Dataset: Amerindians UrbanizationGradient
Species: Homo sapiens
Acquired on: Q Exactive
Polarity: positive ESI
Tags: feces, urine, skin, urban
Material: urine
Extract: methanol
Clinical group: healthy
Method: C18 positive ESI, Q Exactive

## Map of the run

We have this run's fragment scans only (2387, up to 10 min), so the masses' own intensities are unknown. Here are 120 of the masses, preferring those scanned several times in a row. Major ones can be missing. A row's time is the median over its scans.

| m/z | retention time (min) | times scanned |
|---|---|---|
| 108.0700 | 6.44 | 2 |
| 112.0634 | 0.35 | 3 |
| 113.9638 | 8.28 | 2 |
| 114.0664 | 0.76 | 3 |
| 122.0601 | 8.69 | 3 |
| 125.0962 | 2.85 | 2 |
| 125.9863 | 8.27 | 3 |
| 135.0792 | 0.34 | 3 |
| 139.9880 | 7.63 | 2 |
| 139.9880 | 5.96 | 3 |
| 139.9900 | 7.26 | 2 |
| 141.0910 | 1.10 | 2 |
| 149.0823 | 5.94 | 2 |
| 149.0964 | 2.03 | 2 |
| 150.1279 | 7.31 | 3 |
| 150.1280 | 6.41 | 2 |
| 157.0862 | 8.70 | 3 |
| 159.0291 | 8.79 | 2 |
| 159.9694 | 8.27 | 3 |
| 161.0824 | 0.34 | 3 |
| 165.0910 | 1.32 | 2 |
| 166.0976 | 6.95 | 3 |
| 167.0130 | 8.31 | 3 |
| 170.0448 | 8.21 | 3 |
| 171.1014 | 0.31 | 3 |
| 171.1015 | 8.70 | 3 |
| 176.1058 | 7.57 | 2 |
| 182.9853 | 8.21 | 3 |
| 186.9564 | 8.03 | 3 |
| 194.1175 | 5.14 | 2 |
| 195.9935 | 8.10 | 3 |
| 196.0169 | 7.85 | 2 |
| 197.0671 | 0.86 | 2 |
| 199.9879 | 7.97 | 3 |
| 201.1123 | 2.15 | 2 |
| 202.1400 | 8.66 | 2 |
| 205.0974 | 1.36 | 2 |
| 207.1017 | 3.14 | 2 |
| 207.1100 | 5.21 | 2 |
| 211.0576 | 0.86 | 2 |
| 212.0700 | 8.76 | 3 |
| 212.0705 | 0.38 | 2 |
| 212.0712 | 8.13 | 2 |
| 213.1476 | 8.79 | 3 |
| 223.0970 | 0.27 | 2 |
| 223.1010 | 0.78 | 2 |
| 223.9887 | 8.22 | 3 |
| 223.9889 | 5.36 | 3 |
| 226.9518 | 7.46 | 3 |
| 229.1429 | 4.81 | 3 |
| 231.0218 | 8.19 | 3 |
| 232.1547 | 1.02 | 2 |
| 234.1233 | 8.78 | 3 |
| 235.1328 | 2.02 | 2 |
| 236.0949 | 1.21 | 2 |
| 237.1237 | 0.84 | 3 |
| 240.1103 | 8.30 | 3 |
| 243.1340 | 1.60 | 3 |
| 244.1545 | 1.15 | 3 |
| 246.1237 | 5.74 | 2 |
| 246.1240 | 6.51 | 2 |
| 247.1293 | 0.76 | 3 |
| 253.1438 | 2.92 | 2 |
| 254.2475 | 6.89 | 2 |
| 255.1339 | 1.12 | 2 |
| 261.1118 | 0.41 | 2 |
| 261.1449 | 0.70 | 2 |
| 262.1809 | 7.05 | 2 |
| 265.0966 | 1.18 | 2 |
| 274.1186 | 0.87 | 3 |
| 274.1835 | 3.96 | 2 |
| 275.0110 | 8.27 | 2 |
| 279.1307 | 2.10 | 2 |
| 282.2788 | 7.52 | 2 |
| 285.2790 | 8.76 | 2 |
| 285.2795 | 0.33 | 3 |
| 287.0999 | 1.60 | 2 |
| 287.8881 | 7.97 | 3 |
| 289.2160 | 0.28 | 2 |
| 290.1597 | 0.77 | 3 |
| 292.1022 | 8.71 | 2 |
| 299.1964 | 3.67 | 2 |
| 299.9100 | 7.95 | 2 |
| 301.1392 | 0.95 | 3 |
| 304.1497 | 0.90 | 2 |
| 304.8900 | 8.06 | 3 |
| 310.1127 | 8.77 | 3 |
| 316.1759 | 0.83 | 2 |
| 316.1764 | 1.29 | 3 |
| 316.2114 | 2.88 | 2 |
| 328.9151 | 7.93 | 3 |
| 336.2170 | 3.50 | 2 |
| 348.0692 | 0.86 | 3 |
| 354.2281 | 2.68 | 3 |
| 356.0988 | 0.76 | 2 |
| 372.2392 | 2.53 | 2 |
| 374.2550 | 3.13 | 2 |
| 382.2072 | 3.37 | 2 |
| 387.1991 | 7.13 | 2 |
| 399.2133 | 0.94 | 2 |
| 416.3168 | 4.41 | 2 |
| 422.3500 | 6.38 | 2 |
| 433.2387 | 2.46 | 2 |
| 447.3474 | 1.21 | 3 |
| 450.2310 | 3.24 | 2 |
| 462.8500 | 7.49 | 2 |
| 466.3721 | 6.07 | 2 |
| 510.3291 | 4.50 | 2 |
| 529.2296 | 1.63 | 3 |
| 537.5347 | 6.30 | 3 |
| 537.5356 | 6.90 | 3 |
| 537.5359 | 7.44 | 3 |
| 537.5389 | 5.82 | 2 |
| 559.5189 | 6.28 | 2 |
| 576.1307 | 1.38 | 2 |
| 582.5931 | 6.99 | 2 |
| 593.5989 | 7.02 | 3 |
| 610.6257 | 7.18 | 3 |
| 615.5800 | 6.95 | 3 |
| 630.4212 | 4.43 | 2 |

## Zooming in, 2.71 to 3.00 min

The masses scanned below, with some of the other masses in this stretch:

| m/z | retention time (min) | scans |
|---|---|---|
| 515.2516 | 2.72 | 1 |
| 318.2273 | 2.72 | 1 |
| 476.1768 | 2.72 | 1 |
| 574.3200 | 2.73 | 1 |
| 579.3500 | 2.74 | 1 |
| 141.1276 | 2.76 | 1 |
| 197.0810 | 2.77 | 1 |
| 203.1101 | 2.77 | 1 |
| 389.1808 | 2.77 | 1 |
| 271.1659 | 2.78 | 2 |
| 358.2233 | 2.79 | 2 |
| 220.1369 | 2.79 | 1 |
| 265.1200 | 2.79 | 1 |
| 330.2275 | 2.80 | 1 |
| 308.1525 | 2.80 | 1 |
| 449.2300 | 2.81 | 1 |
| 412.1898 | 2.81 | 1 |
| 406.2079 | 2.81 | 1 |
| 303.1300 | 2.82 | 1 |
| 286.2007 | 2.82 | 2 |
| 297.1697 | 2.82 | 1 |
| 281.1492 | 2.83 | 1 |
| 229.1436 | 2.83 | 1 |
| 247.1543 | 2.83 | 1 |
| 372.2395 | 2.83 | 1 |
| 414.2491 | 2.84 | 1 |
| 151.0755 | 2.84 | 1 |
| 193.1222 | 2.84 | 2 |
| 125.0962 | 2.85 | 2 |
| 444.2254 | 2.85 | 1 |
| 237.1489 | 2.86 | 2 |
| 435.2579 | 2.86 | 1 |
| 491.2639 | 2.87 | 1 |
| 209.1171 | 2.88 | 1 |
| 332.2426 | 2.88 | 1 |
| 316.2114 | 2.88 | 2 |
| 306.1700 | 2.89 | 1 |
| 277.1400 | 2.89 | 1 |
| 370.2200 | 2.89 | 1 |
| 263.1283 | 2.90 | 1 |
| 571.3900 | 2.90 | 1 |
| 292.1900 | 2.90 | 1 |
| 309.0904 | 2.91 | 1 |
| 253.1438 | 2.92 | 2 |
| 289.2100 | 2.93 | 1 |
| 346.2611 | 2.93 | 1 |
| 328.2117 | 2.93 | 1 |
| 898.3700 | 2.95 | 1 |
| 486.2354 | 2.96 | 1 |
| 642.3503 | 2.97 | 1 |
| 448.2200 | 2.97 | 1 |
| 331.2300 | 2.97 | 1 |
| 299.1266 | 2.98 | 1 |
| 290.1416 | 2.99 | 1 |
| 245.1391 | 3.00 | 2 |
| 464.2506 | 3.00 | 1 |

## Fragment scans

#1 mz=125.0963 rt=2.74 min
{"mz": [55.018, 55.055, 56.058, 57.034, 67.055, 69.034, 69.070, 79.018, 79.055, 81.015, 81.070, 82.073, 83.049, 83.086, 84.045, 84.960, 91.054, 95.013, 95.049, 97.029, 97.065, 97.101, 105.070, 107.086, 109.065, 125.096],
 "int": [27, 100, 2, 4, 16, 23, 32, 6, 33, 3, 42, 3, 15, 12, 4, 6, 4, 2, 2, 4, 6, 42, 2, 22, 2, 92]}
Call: Fragments: 97.101 C7H13+, 81.070 C6H9+, 55.055 C4H7+. The ion is C8H13O+. (p = 1.00)

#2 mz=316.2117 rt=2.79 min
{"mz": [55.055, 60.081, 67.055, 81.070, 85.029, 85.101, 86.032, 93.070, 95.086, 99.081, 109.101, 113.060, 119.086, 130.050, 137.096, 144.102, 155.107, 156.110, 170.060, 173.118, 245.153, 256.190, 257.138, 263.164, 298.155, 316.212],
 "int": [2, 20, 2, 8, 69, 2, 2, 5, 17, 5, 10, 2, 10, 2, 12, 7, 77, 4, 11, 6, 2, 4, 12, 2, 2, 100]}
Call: Assigned product ions: 257.138 C13H21O5+, 155.107 C9H15O2+, 137.096 C9H13O+, 95.086 C7H11+, 85.029 C4H5O2+, 60.081 C3H10N+. acylcarnitine; CAR 9:1;O; C16H29NO5; [M+H]+.

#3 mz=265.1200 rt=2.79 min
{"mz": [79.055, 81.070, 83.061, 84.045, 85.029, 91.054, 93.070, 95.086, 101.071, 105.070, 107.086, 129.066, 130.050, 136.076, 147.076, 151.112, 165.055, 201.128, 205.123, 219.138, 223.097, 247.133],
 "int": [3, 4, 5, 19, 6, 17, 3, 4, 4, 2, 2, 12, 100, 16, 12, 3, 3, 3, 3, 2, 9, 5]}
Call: C13H16N2O4, [M+H]+: Phenylacetylglutamine or an isomer (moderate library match). C(=O)(O)C(CCC(N)=O)NC(=O)Cc1ccccc1. Belongs to Organic acids and derivatives / Carboxylic acids and derivatives.

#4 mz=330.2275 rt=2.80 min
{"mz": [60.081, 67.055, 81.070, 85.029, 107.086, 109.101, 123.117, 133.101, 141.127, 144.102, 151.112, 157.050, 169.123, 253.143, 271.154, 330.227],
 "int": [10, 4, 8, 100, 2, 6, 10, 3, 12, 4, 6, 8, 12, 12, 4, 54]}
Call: Peaks explained: 253.143 C14H21O4+, 169.123 C10H17O2+, 141.127 C9H17O+, 123.117 C9H15+, 85.029 C4H5O2+, 60.081 C3H10N+. [M+H]+ of CAR 10:1;O, C17H31NO5 (rule-based lipid annotation).

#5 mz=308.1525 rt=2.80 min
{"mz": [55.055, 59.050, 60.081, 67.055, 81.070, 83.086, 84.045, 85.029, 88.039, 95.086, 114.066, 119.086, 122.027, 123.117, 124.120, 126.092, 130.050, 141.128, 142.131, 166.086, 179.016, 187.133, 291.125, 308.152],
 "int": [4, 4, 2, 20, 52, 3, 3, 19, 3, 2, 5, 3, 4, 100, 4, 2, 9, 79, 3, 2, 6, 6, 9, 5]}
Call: The ion is C13H26NO5S+. (p = 0.95)

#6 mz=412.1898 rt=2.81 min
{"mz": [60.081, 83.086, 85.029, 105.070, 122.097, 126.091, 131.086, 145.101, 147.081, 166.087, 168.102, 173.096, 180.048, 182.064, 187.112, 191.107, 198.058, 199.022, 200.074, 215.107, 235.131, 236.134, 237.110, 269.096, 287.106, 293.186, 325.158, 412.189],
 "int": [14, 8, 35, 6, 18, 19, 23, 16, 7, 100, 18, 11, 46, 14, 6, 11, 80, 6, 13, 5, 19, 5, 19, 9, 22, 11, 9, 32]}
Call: Assigned product ions: 287.106 C12H19N2O4S+, 198.058 C9H12NO2S+, 180.048 C9H10NOS+, 166.087 C9H12NO2+, 131.086 C10H11+, 85.029 C4H5O2+. The ion is C19H30N3O5S+. (p = 0.93)

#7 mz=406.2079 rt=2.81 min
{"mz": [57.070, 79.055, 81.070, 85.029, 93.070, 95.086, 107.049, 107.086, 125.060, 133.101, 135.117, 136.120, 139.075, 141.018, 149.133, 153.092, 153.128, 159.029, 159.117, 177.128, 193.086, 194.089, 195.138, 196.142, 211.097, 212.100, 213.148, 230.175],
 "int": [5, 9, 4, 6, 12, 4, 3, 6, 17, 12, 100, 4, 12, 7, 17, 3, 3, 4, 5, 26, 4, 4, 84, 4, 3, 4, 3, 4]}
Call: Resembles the [M+NH4]+ spectrum of 2-[2-[(Z)-pent-2-enyl]-3-[3,4,5-trihydroxy-6-(hydroxymethyl)oxan-2-yl]oxycyclopentyl]acetic acid (CCC=CCC1C(CC(=O)O)CCC1OC1OC(CO)C(O)C(O)C1O, m/z 392.2279); the precursor differs by +O -H2. So [M+NH4]+ of C18H28O9. Likely change: CH2 oxidized to a carbonyl. The link is tentative.

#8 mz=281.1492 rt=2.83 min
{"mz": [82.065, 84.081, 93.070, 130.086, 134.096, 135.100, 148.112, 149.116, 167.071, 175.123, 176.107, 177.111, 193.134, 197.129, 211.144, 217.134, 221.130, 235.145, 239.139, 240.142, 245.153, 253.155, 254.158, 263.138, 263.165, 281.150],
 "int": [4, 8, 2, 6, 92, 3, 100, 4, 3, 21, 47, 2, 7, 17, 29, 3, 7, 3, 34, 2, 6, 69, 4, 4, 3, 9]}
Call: Assigned product ions: 253.155 C13H21N2O3+, 239.139 C12H19N2O3+, 211.144 C11H19N2O2+, 176.107 C11H14NO+, 148.112 C10H14N+, 134.096 C9H12N+. C14H21N2O4+; most likely C14H20N2O4 as [M+H]+. No structure assigned. (p = 0.81).
Candidates for C14H20N2O4 [M+H]+, with the chance of each:
- 0.17 CC(=O)NC(CCCCn1c(C)ccc1C=O)C(=O)O (in silico)
- 0.83 not listed

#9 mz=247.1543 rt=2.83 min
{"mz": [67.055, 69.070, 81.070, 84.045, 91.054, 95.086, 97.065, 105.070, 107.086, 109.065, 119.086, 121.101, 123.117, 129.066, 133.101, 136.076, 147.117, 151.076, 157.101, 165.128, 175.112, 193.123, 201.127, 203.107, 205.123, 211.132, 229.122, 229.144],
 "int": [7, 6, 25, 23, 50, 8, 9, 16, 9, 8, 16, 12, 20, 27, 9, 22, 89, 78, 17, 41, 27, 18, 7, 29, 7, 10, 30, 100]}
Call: Fragments: 229.144 C12H21O4+, 147.117 C11H15+. C12H23O5+; most likely C12H22O5 as [M+H]+. No structure assigned. (p = 0.95)

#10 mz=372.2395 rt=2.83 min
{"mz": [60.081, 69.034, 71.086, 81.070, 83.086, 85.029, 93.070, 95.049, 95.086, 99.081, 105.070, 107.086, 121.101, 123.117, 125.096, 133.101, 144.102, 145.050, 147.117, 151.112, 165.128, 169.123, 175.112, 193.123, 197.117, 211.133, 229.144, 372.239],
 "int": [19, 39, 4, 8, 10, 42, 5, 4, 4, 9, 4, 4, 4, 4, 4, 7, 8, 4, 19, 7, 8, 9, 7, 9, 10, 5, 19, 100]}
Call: Fragments are those of a acylcarnitine. Mass fits CAR 12:2;O2, C19H33NO6, as [M+H]+.

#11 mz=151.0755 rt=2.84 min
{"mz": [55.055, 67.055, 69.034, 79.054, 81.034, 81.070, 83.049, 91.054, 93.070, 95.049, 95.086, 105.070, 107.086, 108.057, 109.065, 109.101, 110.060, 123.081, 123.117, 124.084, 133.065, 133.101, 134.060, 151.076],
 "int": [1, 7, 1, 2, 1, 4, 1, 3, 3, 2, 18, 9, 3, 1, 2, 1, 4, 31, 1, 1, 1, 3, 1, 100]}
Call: Assigned ions: 123.081 C8H11O+, 95.086 C7H11+. The ion is C9H11O2+. May be an in-source fragment. (p = 1.00)

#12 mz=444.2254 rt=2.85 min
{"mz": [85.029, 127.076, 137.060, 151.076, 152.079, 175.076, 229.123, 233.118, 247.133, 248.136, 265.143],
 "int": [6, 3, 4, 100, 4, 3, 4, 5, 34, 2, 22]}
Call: Fragment formulas: 265.143 C15H21O4+, 247.133 C15H19O3+, 233.118 C14H17O3+, 151.076 C9H11O2+, 85.029 C4H5O2+. C21H34NO9+; most likely C21H30O9 as [M+NH4]+. No structure assigned. (p = 0.99).
Candidates for C21H30O9 [M+NH4]+, with the chance of each:
- 0.37 gamma-CEHC Glc, Cc1c(OC2OC(CO)C(O)C(O)C2O)cc2c(c1C)OC(C)(CCC(=O)O)CC2
- 0.63 not listed

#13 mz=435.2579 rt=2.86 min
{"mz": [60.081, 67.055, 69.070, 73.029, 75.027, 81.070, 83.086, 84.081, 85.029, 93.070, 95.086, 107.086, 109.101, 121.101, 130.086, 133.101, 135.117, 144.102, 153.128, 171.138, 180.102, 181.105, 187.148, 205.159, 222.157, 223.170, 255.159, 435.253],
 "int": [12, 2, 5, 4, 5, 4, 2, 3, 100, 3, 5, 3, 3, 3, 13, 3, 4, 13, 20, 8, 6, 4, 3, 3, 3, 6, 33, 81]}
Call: Fragments with one fitting formula: 153.128 C10H17O+, 130.086 C6H12NO2+, 95.086 C7H11+, 85.029 C4H5O2+, 60.081 C3H10N+. Often a marker: 85.029 (the acylcarnitine marker); isomers are possible.

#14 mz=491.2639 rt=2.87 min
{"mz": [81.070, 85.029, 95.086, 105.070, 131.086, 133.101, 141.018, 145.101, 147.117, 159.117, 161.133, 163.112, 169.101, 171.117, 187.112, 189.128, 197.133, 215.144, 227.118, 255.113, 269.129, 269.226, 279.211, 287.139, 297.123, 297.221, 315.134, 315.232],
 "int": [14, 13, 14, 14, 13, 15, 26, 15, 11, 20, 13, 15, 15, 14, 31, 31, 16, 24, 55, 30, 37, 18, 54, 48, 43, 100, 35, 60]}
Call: Mass differences fit C6H8O6 to 315.232. Assigned ions: 315.232 C21H31O2+, 297.221 C21H29O+. Best ion formula, uncertain: C27H39O8+. (p = 0.74)

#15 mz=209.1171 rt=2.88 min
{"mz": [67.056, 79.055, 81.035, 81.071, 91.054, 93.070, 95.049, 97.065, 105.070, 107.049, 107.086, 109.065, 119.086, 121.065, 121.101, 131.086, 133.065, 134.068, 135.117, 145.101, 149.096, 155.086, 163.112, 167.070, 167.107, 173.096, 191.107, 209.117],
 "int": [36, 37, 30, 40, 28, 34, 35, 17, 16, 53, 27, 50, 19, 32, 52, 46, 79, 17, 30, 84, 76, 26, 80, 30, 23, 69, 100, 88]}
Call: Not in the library, but it fragments like 12-hydroxyjasmonic acid (O=C(O)CC1CCC(=O)C1CC=CCCO) offset by -18.0106 = -H2O. Ion formula C12H17O3+. The link is tentative.

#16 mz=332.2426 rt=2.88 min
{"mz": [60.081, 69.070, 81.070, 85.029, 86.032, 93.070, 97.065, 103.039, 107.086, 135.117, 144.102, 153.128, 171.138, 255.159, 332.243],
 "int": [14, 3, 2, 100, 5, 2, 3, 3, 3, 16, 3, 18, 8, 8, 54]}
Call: Peaks explained: 153.128 C10H17O+, 135.117 C10H15+, 85.029 C4H5O2+. [M+H]+ of CAR 10:0;O, C17H33NO5 (rule-based lipid annotation).

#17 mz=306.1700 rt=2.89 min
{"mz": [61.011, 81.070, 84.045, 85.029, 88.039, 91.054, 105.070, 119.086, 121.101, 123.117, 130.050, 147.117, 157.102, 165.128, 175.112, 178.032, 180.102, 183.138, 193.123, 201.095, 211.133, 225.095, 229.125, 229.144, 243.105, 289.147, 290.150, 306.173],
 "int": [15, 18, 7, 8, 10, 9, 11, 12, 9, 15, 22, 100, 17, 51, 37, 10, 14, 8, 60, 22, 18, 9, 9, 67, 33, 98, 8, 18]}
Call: Best ion formula, uncertain: C17H24NO4+. Another ion of the same compound would help confirm this. (p = 0.70)

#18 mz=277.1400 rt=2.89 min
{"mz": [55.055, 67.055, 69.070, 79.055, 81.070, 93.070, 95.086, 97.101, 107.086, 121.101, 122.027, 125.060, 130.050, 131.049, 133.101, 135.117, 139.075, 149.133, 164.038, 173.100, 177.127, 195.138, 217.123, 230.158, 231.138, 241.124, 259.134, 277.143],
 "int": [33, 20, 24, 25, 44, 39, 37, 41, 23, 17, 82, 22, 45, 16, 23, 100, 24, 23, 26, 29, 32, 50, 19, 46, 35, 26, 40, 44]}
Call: Fragments with one fitting formula: 135.117 C10H15+, 130.050 C5H8NO3+, 97.101 C7H13+, 93.070 C7H9+, 81.070 C6H9+.

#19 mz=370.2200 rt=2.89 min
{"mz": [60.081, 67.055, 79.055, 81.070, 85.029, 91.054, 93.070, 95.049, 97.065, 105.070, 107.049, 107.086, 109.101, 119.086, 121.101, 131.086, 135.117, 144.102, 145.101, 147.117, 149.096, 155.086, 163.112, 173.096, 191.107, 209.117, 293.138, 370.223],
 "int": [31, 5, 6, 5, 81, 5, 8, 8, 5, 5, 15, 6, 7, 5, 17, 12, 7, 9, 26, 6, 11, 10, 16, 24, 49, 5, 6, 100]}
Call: Assigned ions: 191.107 C12H15O2+, 173.096 C12H13O+, 145.101 C11H13+, 121.101 C9H13+, 85.029 C4H5O2+, 60.081 C3H10N+. A weak lead: CAR 12:3;O2, C19H31NO6, [M+H]+. (p = 0.51)

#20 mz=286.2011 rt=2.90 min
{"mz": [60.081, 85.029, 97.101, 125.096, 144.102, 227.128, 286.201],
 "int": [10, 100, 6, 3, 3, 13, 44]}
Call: The ion is C15H28NO4+. (p = 1.00) Likely class: Fatty Acyls.

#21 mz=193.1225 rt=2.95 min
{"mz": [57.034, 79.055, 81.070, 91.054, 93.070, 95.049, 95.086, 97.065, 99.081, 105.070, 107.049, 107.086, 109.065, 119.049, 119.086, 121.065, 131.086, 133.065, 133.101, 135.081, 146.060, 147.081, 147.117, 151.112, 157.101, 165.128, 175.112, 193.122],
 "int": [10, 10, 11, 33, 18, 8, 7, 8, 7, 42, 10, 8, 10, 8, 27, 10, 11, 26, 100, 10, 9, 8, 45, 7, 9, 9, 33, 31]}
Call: The ion is C12H17O2+. (p = 1.00)

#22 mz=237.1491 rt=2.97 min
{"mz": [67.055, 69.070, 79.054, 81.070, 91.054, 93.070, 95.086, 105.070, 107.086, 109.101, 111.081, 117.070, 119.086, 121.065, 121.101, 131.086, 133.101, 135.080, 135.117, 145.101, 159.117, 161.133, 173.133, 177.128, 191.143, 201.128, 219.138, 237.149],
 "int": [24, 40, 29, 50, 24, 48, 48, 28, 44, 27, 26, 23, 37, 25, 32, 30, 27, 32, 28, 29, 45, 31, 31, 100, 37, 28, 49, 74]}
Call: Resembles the [M+H]+ spectrum of 3a-hydroxy-3,5a,9-trimethyl-2H,3H,3aH,4H,5H,5aH,6H,7H,8H,9bH-naphtho[1,2-b]furan-2-one (CC1=C2C3OC(=O)C(C)C3(O)CCC2(C)CCC1, m/z 251.1642); the precursor differs by -CH2. So [M+H]+ of C14H20O3. The formula is firmer than the structure.

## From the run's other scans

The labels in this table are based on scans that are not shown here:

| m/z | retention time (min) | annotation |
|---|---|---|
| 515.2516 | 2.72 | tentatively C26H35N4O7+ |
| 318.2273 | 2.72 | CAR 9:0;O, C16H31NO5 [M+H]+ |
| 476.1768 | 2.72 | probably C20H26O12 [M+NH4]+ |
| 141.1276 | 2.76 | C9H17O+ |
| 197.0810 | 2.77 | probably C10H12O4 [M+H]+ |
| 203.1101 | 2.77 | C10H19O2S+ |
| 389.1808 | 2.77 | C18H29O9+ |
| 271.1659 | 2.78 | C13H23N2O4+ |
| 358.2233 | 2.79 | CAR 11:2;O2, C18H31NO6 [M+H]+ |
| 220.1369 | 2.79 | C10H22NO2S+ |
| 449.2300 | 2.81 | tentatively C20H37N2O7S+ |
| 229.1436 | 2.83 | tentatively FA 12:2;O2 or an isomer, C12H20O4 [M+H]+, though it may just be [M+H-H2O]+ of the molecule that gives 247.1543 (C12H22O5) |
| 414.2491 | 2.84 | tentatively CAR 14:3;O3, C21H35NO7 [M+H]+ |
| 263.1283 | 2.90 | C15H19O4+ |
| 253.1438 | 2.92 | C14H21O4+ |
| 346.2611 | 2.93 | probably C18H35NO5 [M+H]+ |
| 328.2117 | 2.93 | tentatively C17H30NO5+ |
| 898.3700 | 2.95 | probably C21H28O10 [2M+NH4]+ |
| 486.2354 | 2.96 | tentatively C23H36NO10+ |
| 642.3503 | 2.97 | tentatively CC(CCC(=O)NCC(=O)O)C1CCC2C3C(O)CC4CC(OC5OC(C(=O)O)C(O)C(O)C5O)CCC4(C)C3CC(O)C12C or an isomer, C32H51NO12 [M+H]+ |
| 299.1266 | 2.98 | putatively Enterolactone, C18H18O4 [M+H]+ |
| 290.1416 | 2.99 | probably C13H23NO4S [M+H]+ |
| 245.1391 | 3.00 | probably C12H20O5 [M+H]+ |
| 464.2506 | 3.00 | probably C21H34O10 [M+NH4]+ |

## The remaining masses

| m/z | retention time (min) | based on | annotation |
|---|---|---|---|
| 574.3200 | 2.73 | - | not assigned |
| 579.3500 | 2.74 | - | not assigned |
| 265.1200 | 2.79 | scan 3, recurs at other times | tentatively Phenylacetylglutamine or an isomer, C13H16N2O4 [M+H]+ (perhaps background, or a peak's tail) |
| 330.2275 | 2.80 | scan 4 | CAR 10:1;O, C17H31NO5 [M+H]+ |
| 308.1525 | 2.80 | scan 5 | C13H26NO5S+ |
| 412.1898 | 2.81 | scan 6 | C19H30N3O5S+ |
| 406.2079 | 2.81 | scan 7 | probably C18H28O9 [M+NH4]+ |
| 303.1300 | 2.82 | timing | probably [M+Na]+ of the molecule that gives 281.1492 (C14H20N2O4) |
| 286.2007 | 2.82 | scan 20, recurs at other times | C15H28NO4+ (perhaps background, or a peak's tail) |
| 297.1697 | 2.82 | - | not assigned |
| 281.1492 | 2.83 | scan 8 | probably C14H20N2O4 [M+H]+ |
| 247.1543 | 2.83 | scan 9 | probably C12H22O5 [M+H]+ |
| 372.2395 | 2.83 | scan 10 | CAR 12:2;O2, C19H33NO6 [M+H]+ |
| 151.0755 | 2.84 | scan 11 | C9H11O2+ |
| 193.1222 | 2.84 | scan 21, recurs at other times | C12H17O2+ (perhaps background, or a peak's tail) |
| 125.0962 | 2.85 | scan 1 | C8H13O+ |
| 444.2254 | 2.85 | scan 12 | probably C21H30O9 [M+NH4]+ |
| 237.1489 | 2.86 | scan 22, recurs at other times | probably C14H20O3 [M+H]+ (perhaps background, or a peak's tail) |
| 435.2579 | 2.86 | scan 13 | not assigned |
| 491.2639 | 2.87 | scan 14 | tentatively C27H39O8+ |
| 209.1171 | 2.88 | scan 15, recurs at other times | C12H17O3+ (perhaps background, or a peak's tail) |
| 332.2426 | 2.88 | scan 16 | CAR 10:0;O, C17H33NO5 [M+H]+ |
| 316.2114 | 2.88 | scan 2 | CAR 9:1;O, C16H29NO5 [M+H]+ |
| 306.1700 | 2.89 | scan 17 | tentatively C17H24NO4+ |
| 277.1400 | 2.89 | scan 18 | not assigned |
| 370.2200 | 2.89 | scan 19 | tentatively CAR 12:3;O2, C19H31NO6 [M+H]+ |
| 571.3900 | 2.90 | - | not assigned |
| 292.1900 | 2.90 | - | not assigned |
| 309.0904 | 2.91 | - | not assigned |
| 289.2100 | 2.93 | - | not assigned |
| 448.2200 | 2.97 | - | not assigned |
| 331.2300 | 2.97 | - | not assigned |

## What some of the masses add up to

- At 2.83 min, 2 masses probably come from one molecule, C14H20N2O4: 281.1492 [M+H]+ and 303.1300 [M+Na]+.